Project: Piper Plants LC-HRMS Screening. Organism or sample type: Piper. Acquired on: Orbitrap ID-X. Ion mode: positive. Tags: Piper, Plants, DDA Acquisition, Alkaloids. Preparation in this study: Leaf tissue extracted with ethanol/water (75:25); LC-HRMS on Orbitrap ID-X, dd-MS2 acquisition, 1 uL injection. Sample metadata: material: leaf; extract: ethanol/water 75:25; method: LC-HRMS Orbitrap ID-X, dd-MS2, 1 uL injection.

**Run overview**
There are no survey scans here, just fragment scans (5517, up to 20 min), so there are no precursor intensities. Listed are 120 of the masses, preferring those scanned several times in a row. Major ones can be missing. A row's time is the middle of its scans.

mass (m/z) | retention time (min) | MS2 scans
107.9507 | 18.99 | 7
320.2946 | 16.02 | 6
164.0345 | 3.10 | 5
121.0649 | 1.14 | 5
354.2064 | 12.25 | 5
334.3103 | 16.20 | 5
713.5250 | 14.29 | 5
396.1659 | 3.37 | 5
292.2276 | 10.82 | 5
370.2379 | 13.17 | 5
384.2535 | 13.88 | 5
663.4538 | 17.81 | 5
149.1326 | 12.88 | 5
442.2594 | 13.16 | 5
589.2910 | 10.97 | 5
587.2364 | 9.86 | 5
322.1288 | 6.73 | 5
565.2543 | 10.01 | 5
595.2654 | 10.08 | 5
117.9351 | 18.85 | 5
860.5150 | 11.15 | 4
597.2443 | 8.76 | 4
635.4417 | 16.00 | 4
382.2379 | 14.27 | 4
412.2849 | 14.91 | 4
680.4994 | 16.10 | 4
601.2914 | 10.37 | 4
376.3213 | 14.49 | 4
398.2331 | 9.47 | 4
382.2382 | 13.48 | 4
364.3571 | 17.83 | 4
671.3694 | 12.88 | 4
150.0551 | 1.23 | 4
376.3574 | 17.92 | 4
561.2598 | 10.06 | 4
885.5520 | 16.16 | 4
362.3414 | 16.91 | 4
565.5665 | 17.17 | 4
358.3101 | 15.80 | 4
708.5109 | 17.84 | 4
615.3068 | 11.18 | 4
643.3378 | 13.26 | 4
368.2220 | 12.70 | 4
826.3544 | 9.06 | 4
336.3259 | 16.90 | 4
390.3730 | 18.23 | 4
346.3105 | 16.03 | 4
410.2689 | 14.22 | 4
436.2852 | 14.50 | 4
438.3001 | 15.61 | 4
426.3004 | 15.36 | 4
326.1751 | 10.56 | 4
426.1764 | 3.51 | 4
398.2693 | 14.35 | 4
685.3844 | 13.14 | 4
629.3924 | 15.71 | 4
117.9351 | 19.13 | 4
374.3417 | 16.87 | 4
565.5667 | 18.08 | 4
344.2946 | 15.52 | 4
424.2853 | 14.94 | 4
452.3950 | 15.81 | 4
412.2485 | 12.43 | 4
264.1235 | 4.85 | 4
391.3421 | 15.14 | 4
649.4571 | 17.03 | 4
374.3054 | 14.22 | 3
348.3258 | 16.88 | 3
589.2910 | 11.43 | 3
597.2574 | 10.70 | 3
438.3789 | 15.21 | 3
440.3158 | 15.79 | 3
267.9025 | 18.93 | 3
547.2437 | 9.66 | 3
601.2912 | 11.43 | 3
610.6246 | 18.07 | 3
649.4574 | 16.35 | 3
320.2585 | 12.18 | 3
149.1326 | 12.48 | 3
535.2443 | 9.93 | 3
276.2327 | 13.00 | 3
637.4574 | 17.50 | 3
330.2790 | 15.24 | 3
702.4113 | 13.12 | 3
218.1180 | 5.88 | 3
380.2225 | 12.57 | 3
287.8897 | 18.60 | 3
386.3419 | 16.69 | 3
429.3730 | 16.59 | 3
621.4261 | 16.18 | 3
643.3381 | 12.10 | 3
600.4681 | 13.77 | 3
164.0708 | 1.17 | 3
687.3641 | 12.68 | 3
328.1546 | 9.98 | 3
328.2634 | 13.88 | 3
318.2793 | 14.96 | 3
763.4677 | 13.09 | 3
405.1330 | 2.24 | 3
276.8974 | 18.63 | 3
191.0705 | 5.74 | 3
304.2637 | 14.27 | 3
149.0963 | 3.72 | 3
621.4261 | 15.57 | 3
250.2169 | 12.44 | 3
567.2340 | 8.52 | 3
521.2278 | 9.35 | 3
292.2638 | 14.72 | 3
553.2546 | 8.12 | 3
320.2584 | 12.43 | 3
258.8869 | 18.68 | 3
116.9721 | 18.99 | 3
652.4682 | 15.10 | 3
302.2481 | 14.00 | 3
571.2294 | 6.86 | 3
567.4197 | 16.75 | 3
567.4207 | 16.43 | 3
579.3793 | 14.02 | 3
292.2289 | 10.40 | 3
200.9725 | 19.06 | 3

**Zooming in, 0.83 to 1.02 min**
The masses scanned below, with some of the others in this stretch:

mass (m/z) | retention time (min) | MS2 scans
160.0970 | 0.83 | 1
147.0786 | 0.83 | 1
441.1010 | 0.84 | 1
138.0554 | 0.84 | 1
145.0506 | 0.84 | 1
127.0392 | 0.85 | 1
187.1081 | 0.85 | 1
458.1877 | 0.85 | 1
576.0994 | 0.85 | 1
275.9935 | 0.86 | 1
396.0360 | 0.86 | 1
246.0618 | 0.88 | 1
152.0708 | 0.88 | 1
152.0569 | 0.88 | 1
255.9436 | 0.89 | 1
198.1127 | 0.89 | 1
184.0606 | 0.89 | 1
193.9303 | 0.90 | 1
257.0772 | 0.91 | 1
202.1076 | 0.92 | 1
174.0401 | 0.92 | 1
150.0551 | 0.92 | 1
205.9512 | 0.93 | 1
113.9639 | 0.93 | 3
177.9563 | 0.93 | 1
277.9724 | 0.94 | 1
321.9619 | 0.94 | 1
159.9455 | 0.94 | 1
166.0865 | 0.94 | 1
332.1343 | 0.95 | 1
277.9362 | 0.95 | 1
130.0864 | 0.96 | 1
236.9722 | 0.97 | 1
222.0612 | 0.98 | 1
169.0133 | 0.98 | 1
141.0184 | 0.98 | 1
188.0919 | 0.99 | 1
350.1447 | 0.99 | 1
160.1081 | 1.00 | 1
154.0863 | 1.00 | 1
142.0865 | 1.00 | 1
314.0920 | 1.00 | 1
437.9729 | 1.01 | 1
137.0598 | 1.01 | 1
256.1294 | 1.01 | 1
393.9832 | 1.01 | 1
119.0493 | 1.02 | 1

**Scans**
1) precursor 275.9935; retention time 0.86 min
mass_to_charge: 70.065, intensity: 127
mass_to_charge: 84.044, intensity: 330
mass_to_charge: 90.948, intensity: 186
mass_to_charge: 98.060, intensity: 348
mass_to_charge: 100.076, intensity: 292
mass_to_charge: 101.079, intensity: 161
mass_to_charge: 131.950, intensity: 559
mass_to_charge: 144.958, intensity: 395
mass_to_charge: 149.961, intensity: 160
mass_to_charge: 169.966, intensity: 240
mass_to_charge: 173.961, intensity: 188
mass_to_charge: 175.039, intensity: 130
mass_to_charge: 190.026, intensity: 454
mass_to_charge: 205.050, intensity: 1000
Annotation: Reads as inorganic or metal-containing ion. Estimated probability 0.80.

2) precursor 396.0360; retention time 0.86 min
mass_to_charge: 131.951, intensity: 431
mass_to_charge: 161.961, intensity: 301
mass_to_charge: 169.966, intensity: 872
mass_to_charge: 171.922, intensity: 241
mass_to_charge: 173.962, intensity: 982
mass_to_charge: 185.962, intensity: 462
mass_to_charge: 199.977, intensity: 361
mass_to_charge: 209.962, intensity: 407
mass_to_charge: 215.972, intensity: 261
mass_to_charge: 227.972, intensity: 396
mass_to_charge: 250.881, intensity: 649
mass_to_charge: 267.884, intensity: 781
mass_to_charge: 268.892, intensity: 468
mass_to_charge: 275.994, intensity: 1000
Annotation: Reads as inorganic or metal-containing ion. Estimated probability 0.80.

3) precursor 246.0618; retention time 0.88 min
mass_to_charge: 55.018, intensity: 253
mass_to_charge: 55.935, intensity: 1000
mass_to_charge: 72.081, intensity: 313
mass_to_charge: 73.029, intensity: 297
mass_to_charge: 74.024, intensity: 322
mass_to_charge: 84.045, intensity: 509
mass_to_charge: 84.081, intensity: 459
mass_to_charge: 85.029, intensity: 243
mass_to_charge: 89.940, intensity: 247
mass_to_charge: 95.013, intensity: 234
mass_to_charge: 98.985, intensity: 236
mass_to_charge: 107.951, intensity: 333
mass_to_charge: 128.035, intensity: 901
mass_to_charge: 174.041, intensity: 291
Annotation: Tentative composition C9H12NO7+. This ion alone may not settle the call. Estimated probability 0.72.
Peak assignments: 128.035: C5H6NO3+ (loss of C4H6O4); 95.013: C5H3O2+ (loss of C4H9NO5); 85.029: C4H5O2+ (loss of C5H7NO5); 84.081: C5H10N+ (loss of C4H2O7); 84.045: C4H6NO+ (loss of C5H6O6); 74.024: C2H4NO2+ (loss of C7H8O5); 73.029: C3H5O2+ (loss of C6H7NO5); 55.018: C3H3O+ (loss of C6H9NO6)

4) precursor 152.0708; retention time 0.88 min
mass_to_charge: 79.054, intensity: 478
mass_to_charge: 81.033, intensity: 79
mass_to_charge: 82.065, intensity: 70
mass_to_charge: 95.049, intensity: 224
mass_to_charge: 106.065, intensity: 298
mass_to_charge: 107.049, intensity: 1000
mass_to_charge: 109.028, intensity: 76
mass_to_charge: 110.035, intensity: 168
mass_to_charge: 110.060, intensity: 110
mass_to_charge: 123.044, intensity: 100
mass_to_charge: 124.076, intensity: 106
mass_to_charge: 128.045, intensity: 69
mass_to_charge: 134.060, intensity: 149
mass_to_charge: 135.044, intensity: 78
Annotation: Composition C8H10NO2+; not identified further. Estimated probability 1.00. Likely class: Phenols.
Peak assignments: 135.044: C8H7O2+ (loss of NH3); 134.060: C8H8NO+ (loss of H2O); 124.076: C7H10NO+ (loss of CO); 123.044: C7H7O2+ (loss of CH3N); 110.060: C6H8NO+ (loss of C2H2O); 109.028: C6H5O2+ (loss of C2H5N); 107.049: C7H7O+ (loss of CH3NO); 106.065: C7H8N+ (loss of CH2O2); 95.049: C6H7O+ (loss of C2H3NO); 82.065: C5H8N+ (loss of C3H2O2); 81.033: C5H5O+ (loss of C3H5NO); 79.054: C6H7+ (loss of C2H3NO2)

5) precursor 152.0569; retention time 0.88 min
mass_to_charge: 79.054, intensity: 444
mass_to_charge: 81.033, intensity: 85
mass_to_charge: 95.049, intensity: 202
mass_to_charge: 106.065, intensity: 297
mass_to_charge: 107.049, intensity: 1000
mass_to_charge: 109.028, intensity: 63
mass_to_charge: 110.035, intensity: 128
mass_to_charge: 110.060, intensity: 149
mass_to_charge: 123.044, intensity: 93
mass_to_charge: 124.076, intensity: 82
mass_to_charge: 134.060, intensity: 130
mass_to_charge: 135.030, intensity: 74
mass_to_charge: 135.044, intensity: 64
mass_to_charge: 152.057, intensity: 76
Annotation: Composition C5H6N5O+; not identified further.

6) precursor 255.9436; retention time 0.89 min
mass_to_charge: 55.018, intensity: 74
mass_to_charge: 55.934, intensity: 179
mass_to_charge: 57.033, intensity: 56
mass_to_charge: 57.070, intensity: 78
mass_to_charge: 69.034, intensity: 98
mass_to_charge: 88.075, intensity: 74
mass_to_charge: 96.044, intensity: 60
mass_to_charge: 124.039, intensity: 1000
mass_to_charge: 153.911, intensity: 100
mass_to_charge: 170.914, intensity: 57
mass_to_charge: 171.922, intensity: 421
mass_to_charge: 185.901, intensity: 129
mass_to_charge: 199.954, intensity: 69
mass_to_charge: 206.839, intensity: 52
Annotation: Fragments with one fitting formula: 55.018 C3H3O+.

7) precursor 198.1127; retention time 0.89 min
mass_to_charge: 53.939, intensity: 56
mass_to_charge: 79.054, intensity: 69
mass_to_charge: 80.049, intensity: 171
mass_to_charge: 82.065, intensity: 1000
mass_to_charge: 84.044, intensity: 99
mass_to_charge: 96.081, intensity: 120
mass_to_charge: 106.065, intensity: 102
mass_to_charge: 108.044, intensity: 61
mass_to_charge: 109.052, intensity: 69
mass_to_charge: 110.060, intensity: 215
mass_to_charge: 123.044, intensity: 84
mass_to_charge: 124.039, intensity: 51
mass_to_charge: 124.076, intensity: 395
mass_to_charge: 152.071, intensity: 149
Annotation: Likely formula C10H15NO3 ([M+H]+, ion C10H16NO3+). Estimated probability 0.85.
Peak assignments: 152.071: C8H10NO2+ (loss of C2H6O); 124.076: C7H10NO+ (loss of C3H6O2); 124.039: C6H6NO2+ (loss of C4H10O); 123.044: C7H7O2+ (loss of C3H9NO); 110.060: C6H8NO+ (loss of C4H8O2); 108.044: C6H6NO+ (loss of C4H10O2); 106.065: C7H8N+ (loss of C3H8O3); 96.081: C6H10N+ (loss of C4H6O3); 84.044: C4H6NO+ (loss of C6H10O2); 82.065: C5H8N+ (loss of C5H8O3); 80.049: C5H6N+ (loss of C5H10O3); 79.054: C6H7+ (loss of C4H9NO3)

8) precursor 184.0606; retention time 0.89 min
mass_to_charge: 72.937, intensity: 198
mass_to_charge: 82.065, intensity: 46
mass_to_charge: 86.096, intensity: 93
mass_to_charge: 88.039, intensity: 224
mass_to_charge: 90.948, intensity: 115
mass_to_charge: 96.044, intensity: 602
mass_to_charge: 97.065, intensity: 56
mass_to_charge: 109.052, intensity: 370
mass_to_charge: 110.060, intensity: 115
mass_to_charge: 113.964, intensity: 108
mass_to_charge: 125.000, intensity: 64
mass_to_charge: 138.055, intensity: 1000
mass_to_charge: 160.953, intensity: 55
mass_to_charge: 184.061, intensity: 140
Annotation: Likely formula C8H9NO4 ([M+H]+, ion C8H10NO4+). Estimated probability 0.83.
Peak assignments: 184.061: precursor; 138.055: C7H8NO2+ (loss of CH2O2); 110.060: C6H8NO+ (loss of C2H2O3); 109.052: C6H7NO+•; 97.065: C6H9O+ (loss of C2HNO3); 96.044: C5H6NO+ (loss of C3H4O3); 88.039: C3H6NO2+ (loss of C5H4O2); 82.065: C5H8N+ (loss of C3H2O4)

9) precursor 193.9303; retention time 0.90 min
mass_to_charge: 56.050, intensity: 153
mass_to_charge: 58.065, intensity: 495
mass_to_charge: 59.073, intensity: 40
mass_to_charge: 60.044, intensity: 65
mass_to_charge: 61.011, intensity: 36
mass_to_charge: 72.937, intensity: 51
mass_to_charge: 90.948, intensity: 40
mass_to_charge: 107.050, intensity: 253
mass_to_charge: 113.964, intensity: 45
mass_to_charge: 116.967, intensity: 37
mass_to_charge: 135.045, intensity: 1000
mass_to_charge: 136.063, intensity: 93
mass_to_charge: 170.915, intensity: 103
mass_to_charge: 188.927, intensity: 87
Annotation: Not annotated.

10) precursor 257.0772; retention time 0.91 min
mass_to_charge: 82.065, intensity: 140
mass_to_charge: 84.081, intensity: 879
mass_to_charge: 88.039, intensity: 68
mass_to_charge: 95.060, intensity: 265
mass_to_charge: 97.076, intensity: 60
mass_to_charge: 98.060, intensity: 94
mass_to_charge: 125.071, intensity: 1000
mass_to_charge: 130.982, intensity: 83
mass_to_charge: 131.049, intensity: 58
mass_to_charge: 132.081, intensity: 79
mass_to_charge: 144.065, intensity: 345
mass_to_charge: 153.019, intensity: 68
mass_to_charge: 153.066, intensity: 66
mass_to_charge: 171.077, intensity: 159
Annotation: Composition C10H13N2O6+; not identified further. This scan alone may not settle the call. Estimated probability 0.94.
Peak assignments: 171.077: C7H11N2O3+ (loss of C3H2O3); 153.066: C7H9N2O2+ (loss of C3H4O4); 153.019: C7H5O4+ (loss of C3H8N2O2); 144.065: C6H10NO3+ (loss of C4H3NO3); 132.081: C9H10N+ (loss of CH3NO6); 131.049: C9H7O+ (loss of CH6N2O5); 125.071: C6H9N2O+ (loss of C4H4O5); 98.060: C5H8NO+ (loss of C5H5NO5); 97.076: C5H9N2+ (loss of C5H4O6); 95.060: C5H7N2+ (loss of C5H6O6); 88.039: C3H6NO2+ (loss of C7H7NO4); 84.081: C5H10N+ (loss of C5H3NO6); 82.065: C5H8N+ (loss of C5H5NO6)
Ranked candidates for C10H12N2O6 [M+H]+: 0.10 Cn1cncc1CC(OC(=O)CC(=O)O)C(=O)O (in silico); 0.90 not listed

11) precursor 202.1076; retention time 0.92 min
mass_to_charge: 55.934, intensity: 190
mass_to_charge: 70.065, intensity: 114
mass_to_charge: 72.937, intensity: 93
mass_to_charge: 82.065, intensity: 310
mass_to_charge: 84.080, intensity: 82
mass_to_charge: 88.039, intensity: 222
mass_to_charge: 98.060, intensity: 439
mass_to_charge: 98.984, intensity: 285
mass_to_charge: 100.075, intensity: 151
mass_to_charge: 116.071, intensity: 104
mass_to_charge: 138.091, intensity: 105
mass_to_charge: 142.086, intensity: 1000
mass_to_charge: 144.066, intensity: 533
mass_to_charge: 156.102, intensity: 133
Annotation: Likely formula C9H15NO4 ([M+H]+, ion C9H16NO4+). Estimated probability 0.90.
Peak assignments: 156.102: C8H14NO2+ (loss of CH2O2); 144.066: C6H10NO3+ (loss of C3H6O); 142.086: C7H12NO2+ (loss of C2H4O2); 138.091: C8H12NO+ (loss of CH2O2 + H2O); 116.071: C5H10NO2+ (loss of C4H6O2); 100.075: C5H10NO+ (loss of C4H6O3); 98.060: C5H8NO+ (loss of C4H8O3); 88.039: C3H6NO2+ (loss of C6H10O2); 84.080: C5H10N+ (loss of C4H6O4); 82.065: C5H8N+ (loss of C4H8O4); 70.065: C4H8N+ (loss of C5H8O4)

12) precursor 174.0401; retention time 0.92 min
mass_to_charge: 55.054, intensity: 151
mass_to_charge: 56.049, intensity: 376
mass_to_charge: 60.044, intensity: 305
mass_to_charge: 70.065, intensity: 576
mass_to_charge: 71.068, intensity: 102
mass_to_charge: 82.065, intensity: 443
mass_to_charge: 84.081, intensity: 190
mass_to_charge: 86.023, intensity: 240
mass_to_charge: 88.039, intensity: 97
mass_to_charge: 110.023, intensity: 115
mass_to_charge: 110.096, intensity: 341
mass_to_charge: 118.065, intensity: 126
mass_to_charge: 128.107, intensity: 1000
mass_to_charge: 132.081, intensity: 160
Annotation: Tentative composition C6H8NO5+. Estimated probability 0.81.
Peak assignments: 110.023: C5H4NO2+ (loss of CH2O2 + H2O); 88.039: C3H6NO2+ (loss of C3H2O3); 86.023: C3H4NO2+ (loss of C3H4O3); 60.044: C2H6NO+ (loss of C4H2O4); 56.049: C3H6N+ (loss of C3H2O5); 55.054: C4H7+ (loss of C2HNO5)
Ranked candidates for C6H9NO6 [M+H-H2O]+: 0.15 2-amino-3-(2-carboxyacetyl)oxypropanoic acid, NC(COC(=O)CC(=O)O)C(=O)O; 0.07 O=C(O)CC(=O)NC(CO)C(=O)O (in silico); 0.78 not listed

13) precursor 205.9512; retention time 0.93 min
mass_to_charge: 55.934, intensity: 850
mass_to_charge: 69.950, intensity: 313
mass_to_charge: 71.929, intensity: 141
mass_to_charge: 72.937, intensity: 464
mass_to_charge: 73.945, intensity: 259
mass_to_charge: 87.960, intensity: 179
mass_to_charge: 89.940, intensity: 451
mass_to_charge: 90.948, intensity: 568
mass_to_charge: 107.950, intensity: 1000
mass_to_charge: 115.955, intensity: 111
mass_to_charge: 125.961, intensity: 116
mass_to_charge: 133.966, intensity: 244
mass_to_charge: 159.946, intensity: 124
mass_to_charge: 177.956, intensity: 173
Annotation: Reads as inorganic or metal-containing ion. Estimated probability 0.80.

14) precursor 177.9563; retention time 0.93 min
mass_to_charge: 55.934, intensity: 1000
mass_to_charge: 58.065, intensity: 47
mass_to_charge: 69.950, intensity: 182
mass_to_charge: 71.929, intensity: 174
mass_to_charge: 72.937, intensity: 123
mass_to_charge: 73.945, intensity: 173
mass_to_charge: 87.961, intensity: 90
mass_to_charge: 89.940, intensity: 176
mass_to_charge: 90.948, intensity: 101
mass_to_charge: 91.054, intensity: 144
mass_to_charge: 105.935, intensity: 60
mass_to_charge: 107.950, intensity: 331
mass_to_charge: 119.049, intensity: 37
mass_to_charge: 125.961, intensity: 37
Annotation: Reads as inorganic or metal-containing ion. Estimated probability 0.80.

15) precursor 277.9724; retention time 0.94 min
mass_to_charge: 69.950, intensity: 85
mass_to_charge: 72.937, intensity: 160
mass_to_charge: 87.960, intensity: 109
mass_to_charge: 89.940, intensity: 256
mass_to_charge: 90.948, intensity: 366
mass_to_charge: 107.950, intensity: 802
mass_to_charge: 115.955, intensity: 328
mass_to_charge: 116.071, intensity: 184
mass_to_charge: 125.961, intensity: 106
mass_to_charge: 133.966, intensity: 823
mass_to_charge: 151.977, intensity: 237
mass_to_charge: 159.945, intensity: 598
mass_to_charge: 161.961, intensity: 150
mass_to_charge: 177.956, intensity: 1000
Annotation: Reads as inorganic or metal-containing ion. Estimated probability 0.80.

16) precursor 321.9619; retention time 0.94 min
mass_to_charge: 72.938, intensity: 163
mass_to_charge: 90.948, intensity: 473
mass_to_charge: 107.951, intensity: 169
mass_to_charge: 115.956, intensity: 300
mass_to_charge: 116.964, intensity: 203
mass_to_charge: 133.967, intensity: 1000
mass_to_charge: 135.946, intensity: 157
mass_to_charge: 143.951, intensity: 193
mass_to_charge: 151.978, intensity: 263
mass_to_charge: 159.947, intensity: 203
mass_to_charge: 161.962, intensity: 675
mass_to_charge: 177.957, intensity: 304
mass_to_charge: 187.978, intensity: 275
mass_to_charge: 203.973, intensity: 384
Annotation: Reads as inorganic or metal-containing ion. Estimated probability 0.80.

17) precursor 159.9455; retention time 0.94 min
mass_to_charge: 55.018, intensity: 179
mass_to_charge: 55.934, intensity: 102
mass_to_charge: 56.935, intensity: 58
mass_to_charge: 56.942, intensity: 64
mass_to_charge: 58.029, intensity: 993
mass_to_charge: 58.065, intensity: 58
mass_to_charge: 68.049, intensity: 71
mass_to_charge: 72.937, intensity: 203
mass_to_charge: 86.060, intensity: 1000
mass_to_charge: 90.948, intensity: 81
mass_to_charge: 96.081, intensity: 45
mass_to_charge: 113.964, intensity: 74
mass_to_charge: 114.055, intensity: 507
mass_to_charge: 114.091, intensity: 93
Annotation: Unassigned.

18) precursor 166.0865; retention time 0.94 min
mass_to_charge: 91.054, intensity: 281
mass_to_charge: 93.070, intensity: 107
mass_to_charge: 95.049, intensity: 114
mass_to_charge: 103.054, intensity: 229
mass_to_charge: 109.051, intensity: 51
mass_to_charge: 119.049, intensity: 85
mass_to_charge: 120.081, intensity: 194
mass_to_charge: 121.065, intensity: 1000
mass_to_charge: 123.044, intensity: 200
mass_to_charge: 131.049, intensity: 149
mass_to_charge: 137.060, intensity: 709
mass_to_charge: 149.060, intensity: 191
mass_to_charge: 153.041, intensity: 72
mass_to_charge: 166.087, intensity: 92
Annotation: Composition C9H12NO2+; not identified further. Estimated probability 1.00. Likely class: Tetrahydroisoquinolines.
Peak assignments: 166.087: precursor; 149.060: C9H9O2+ (loss of NH3); 137.060: C8H9O2+ (loss of CH3N); 131.049: C9H7O+ (loss of H2O + NH3); 123.044: C7H7O2+ (loss of C2H5N); 121.065: C8H9O+ (loss of CH3NO); 120.081: C8H10N+ (loss of CH2O2); 119.049: C8H7O+ (loss of CH5NO); 103.054: C8H7+ (loss of CH5NO2); 95.049: C6H7O+ (loss of C3H5NO); 93.070: C7H9+ (loss of C2H3NO2); 91.054: C7H7+ (loss of C2H5NO2)

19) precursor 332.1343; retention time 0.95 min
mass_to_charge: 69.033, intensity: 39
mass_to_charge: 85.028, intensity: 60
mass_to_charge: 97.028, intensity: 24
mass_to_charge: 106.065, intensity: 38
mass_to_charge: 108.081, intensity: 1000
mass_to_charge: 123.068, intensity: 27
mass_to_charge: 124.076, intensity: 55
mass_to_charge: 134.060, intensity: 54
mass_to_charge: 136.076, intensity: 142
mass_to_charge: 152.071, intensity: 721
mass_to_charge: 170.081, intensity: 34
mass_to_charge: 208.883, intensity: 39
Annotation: Composition C14H22NO8+; not identified further. Estimated probability 1.00. Likely class: Pyridines and derivatives.
Peak assignments: 152.071: C8H10NO2+ (loss of C6H12O6); 136.076: C8H10NO+ (loss of C6H12O7); 134.060: C8H8NO+ (loss of C6H14O7); 124.076: C7H10NO+; 108.081: C7H10N+; 85.028: C4H5O2+

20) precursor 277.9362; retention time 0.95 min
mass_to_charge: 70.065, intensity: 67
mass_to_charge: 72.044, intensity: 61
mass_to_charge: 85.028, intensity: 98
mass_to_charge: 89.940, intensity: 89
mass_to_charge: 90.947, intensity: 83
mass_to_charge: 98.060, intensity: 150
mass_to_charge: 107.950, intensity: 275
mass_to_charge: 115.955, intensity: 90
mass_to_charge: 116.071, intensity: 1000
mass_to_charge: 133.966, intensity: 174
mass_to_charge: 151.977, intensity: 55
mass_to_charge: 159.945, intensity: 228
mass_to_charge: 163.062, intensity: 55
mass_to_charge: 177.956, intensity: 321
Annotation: Reads as inorganic or metal-containing ion. Estimated probability 0.80.

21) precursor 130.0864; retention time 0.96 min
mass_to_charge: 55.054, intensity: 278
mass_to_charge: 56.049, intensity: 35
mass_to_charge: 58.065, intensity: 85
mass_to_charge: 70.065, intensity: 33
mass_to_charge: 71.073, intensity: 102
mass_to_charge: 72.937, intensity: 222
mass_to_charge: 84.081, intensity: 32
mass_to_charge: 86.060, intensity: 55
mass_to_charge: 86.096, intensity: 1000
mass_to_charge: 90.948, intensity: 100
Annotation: Likely formula C6H11NO2 ([M+H]+, ion C6H12NO2+). Estimated probability 0.86.
Peak assignments: 86.096: C5H12N+ (loss of CO2); 86.060: C4H8NO+ (loss of C2H4O); 58.065: C3H8N+ (loss of C3H4O2); 55.054: C4H7+ (loss of C2H5NO2)
Ranked candidates for C6H11NO2 [M+H]+: 0.19 3,5,5-trimethyl-1,3-oxazolidin-2-one, CN1CC(C)(C)OC1=O; 0.04 3,4,5-trimethyl-1,3-oxazolidin-2-one, CC1OC(=O)N(C)C1C; 0.77 not listed

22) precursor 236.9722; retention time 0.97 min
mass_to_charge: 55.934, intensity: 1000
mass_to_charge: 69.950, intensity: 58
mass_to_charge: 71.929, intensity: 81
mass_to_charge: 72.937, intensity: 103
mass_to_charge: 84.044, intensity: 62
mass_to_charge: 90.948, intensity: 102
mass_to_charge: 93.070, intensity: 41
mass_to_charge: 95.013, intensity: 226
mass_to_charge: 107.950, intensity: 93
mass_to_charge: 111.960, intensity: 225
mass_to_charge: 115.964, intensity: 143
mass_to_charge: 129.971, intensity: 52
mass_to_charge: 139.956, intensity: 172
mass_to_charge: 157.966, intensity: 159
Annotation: Reads as inorganic or metal-containing ion. Estimated probability 0.80.

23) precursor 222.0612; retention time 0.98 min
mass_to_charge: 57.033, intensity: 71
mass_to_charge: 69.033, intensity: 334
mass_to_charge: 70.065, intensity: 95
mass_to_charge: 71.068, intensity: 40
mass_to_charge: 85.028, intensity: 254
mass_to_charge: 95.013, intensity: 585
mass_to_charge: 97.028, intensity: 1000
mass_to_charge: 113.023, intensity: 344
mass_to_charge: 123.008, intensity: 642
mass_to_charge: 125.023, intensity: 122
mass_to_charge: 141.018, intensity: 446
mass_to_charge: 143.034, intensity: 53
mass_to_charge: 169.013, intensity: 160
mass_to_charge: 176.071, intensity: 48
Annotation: Likely formula C7H8O7 ([M+NH4]+, ion C7H12NO7+). Estimated probability 0.99.
Peak assignments: 169.013: C7H5O5+ (loss of 2 H2O + NH3); 143.034: C6H7O4+ (loss of CH5NO3); 141.018: C6H5O4+; 125.023: C6H5O3+; 113.023: C5H5O3+ (loss of C2H7NO4); 97.028: C5H5O2+ (loss of C2H7NO5); 95.013: C5H3O2+; 85.028: C4H5O2+ (loss of C3H7NO5); 69.033: C4H5O+ (loss of C3H7NO6); 57.033: C3H5O+ (loss of C4H7NO6)

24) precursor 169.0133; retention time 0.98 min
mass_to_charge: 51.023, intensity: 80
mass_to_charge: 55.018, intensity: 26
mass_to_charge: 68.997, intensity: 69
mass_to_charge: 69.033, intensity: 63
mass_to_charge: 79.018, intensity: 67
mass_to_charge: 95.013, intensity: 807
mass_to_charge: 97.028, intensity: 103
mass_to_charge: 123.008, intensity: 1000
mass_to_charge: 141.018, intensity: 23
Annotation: Appears at about the same time as scan 23, and together they fit one molecule, C7H8O7, as [M+NH4]+ there and [M+H-2H2O]+ here. The ion is then C7H5O5+.
Peak assignments: 97.028: C5H5O2+ (loss of C2O3); 95.013: C5H3O2+ (loss of C2H2O3); 79.018: C5H3O+ (loss of C2H2O4); 69.033: C4H5O+ (loss of C3O4); 68.997: C3HO2+ (loss of C4H4O3); 51.023: C4H3+ (loss of C3H2O5)

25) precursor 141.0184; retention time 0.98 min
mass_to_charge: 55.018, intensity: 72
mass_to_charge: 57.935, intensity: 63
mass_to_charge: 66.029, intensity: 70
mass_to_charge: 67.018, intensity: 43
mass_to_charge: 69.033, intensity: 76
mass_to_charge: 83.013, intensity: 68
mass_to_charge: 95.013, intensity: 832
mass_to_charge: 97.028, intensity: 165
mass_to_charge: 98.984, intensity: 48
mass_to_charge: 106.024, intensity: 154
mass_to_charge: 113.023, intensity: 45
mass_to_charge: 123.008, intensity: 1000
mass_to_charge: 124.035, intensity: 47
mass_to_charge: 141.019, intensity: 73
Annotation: Composition C6H5O4+; not identified further. Estimated probability 1.00.
Peak assignments: 141.019: precursor; 113.023: C5H5O3+ (loss of CO); 97.028: C5H5O2+ (loss of CO2); 95.013: C5H3O2+ (loss of CH2O2); 83.013: C4H3O2+ (loss of C2H2O2); 69.033: C4H5O+ (loss of C2O3); 67.018: C4H3O+ (loss of C2H2O3); 55.018: C3H3O+ (loss of C3H2O3)

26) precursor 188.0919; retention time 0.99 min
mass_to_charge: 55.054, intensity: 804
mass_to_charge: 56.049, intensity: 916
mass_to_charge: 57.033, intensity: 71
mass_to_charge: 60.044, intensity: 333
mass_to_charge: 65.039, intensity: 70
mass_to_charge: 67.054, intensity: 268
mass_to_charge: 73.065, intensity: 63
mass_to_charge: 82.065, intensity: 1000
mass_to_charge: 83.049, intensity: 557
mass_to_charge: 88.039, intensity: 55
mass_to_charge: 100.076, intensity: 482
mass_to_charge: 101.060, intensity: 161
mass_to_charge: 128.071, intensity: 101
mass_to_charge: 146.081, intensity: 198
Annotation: Composition C8H14NO4+; not identified further. Estimated probability 1.00.
Peak assignments: 146.081: C6H12NO3+ (loss of C2H2O); 128.071: C6H10NO2+ (loss of C2H4O2); 101.060: C5H9O2+ (loss of C3H5NO2); 100.076: C5H10NO+ (loss of C3H4O3); 88.039: C3H6NO2+ (loss of C5H8O2); 83.049: C5H7O+ (loss of C3H7NO3); 82.065: C5H8N+ (loss of C3H6O4); 73.065: C4H9O+ (loss of C4H5NO3); 67.054: C5H7+ (loss of C3H7NO4); 65.039: C5H5+ (loss of C3H9NO4); 60.044: C2H6NO+ (loss of C6H8O3); 57.033: C3H5O+ (loss of C5H9NO3); 56.049: C3H6N+ (loss of C5H8O4); 55.054: C4H7+ (loss of C4H7NO4)

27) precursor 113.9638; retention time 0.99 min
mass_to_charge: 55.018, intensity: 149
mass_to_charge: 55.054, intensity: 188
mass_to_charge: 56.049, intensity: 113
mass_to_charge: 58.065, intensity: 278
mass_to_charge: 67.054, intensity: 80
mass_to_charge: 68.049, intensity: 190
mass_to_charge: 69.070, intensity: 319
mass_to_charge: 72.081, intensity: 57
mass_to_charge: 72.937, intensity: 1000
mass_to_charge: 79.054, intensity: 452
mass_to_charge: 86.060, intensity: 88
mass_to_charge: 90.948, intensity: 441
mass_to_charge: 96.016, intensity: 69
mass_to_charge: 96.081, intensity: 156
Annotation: Likely iron adduct ion: FeC2H4NO+. This scan alone may not settle the call. Estimated probability 0.95.

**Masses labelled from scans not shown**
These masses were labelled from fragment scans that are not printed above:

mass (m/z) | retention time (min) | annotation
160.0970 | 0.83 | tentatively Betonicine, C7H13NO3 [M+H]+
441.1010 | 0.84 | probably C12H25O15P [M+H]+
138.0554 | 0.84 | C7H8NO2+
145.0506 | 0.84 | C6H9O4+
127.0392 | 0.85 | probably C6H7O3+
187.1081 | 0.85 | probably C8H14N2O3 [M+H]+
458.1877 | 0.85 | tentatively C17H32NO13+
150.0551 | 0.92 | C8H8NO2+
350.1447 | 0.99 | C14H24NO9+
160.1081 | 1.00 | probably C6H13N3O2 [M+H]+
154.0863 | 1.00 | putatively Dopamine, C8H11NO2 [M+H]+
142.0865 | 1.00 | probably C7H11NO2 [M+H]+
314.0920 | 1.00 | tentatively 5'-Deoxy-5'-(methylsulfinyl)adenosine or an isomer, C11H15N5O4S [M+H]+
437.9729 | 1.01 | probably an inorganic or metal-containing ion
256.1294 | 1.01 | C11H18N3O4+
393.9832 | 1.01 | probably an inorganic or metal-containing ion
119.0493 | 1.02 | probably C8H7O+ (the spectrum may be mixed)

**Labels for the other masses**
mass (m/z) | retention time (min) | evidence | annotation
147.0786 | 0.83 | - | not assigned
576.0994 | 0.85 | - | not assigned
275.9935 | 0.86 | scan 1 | probably an inorganic or metal-containing ion
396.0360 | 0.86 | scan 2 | probably an inorganic or metal-containing ion
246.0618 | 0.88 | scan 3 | tentatively C9H12NO7+
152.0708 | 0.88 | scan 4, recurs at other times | C8H10NO2+ (perhaps background, or a peak's tail)
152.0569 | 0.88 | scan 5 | probably C5H6N5O+
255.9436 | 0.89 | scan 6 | not assigned
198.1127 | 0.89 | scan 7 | probably C10H15NO3 [M+H]+
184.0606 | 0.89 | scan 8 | probably C8H9NO4 [M+H]+
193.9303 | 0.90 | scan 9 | not assigned
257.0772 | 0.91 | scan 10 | probably C10H13N2O6+
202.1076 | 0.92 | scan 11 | probably C9H15NO4 [M+H]+
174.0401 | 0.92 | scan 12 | tentatively C6H8NO5+
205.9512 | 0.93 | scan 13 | probably an inorganic or metal-containing ion
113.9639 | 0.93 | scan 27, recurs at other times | probably an iron adduct ion (perhaps background, or a peak's tail)
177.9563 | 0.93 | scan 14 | probably an inorganic or metal-containing ion
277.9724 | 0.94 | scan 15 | probably an inorganic or metal-containing ion
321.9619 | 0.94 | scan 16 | probably an inorganic or metal-containing ion
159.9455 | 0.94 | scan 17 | not assigned
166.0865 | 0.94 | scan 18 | C9H12NO2+
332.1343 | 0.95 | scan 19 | C14H22NO8+
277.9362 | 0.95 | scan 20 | probably an inorganic or metal-containing ion
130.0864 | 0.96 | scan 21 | probably C6H11NO2 [M+H]+
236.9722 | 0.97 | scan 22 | probably an inorganic or metal-containing ion
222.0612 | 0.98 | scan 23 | probably C7H8O7 [M+NH4]+
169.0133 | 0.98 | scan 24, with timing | probably [M+H-2H2O]+ of the molecule that gives 222.0612 (C7H8O7)
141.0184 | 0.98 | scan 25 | C6H5O4+
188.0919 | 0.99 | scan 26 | C8H14NO4+
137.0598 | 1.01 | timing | probably [M+H-NH3]+ of the molecule that gives 154.0863 (putatively Dopamine)

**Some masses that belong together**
- At 0.98 min, 2 masses probably come from one molecule, C7H8O7: 222.0612 [M+NH4]+ and 169.0133 [M+H-2H2O]+.
- At 1.00 min, 2 masses probably come from one molecule, putatively Dopamine (C8H11NO2): 154.0863 [M+H]+ and 137.0598 [M+H-NH3]+.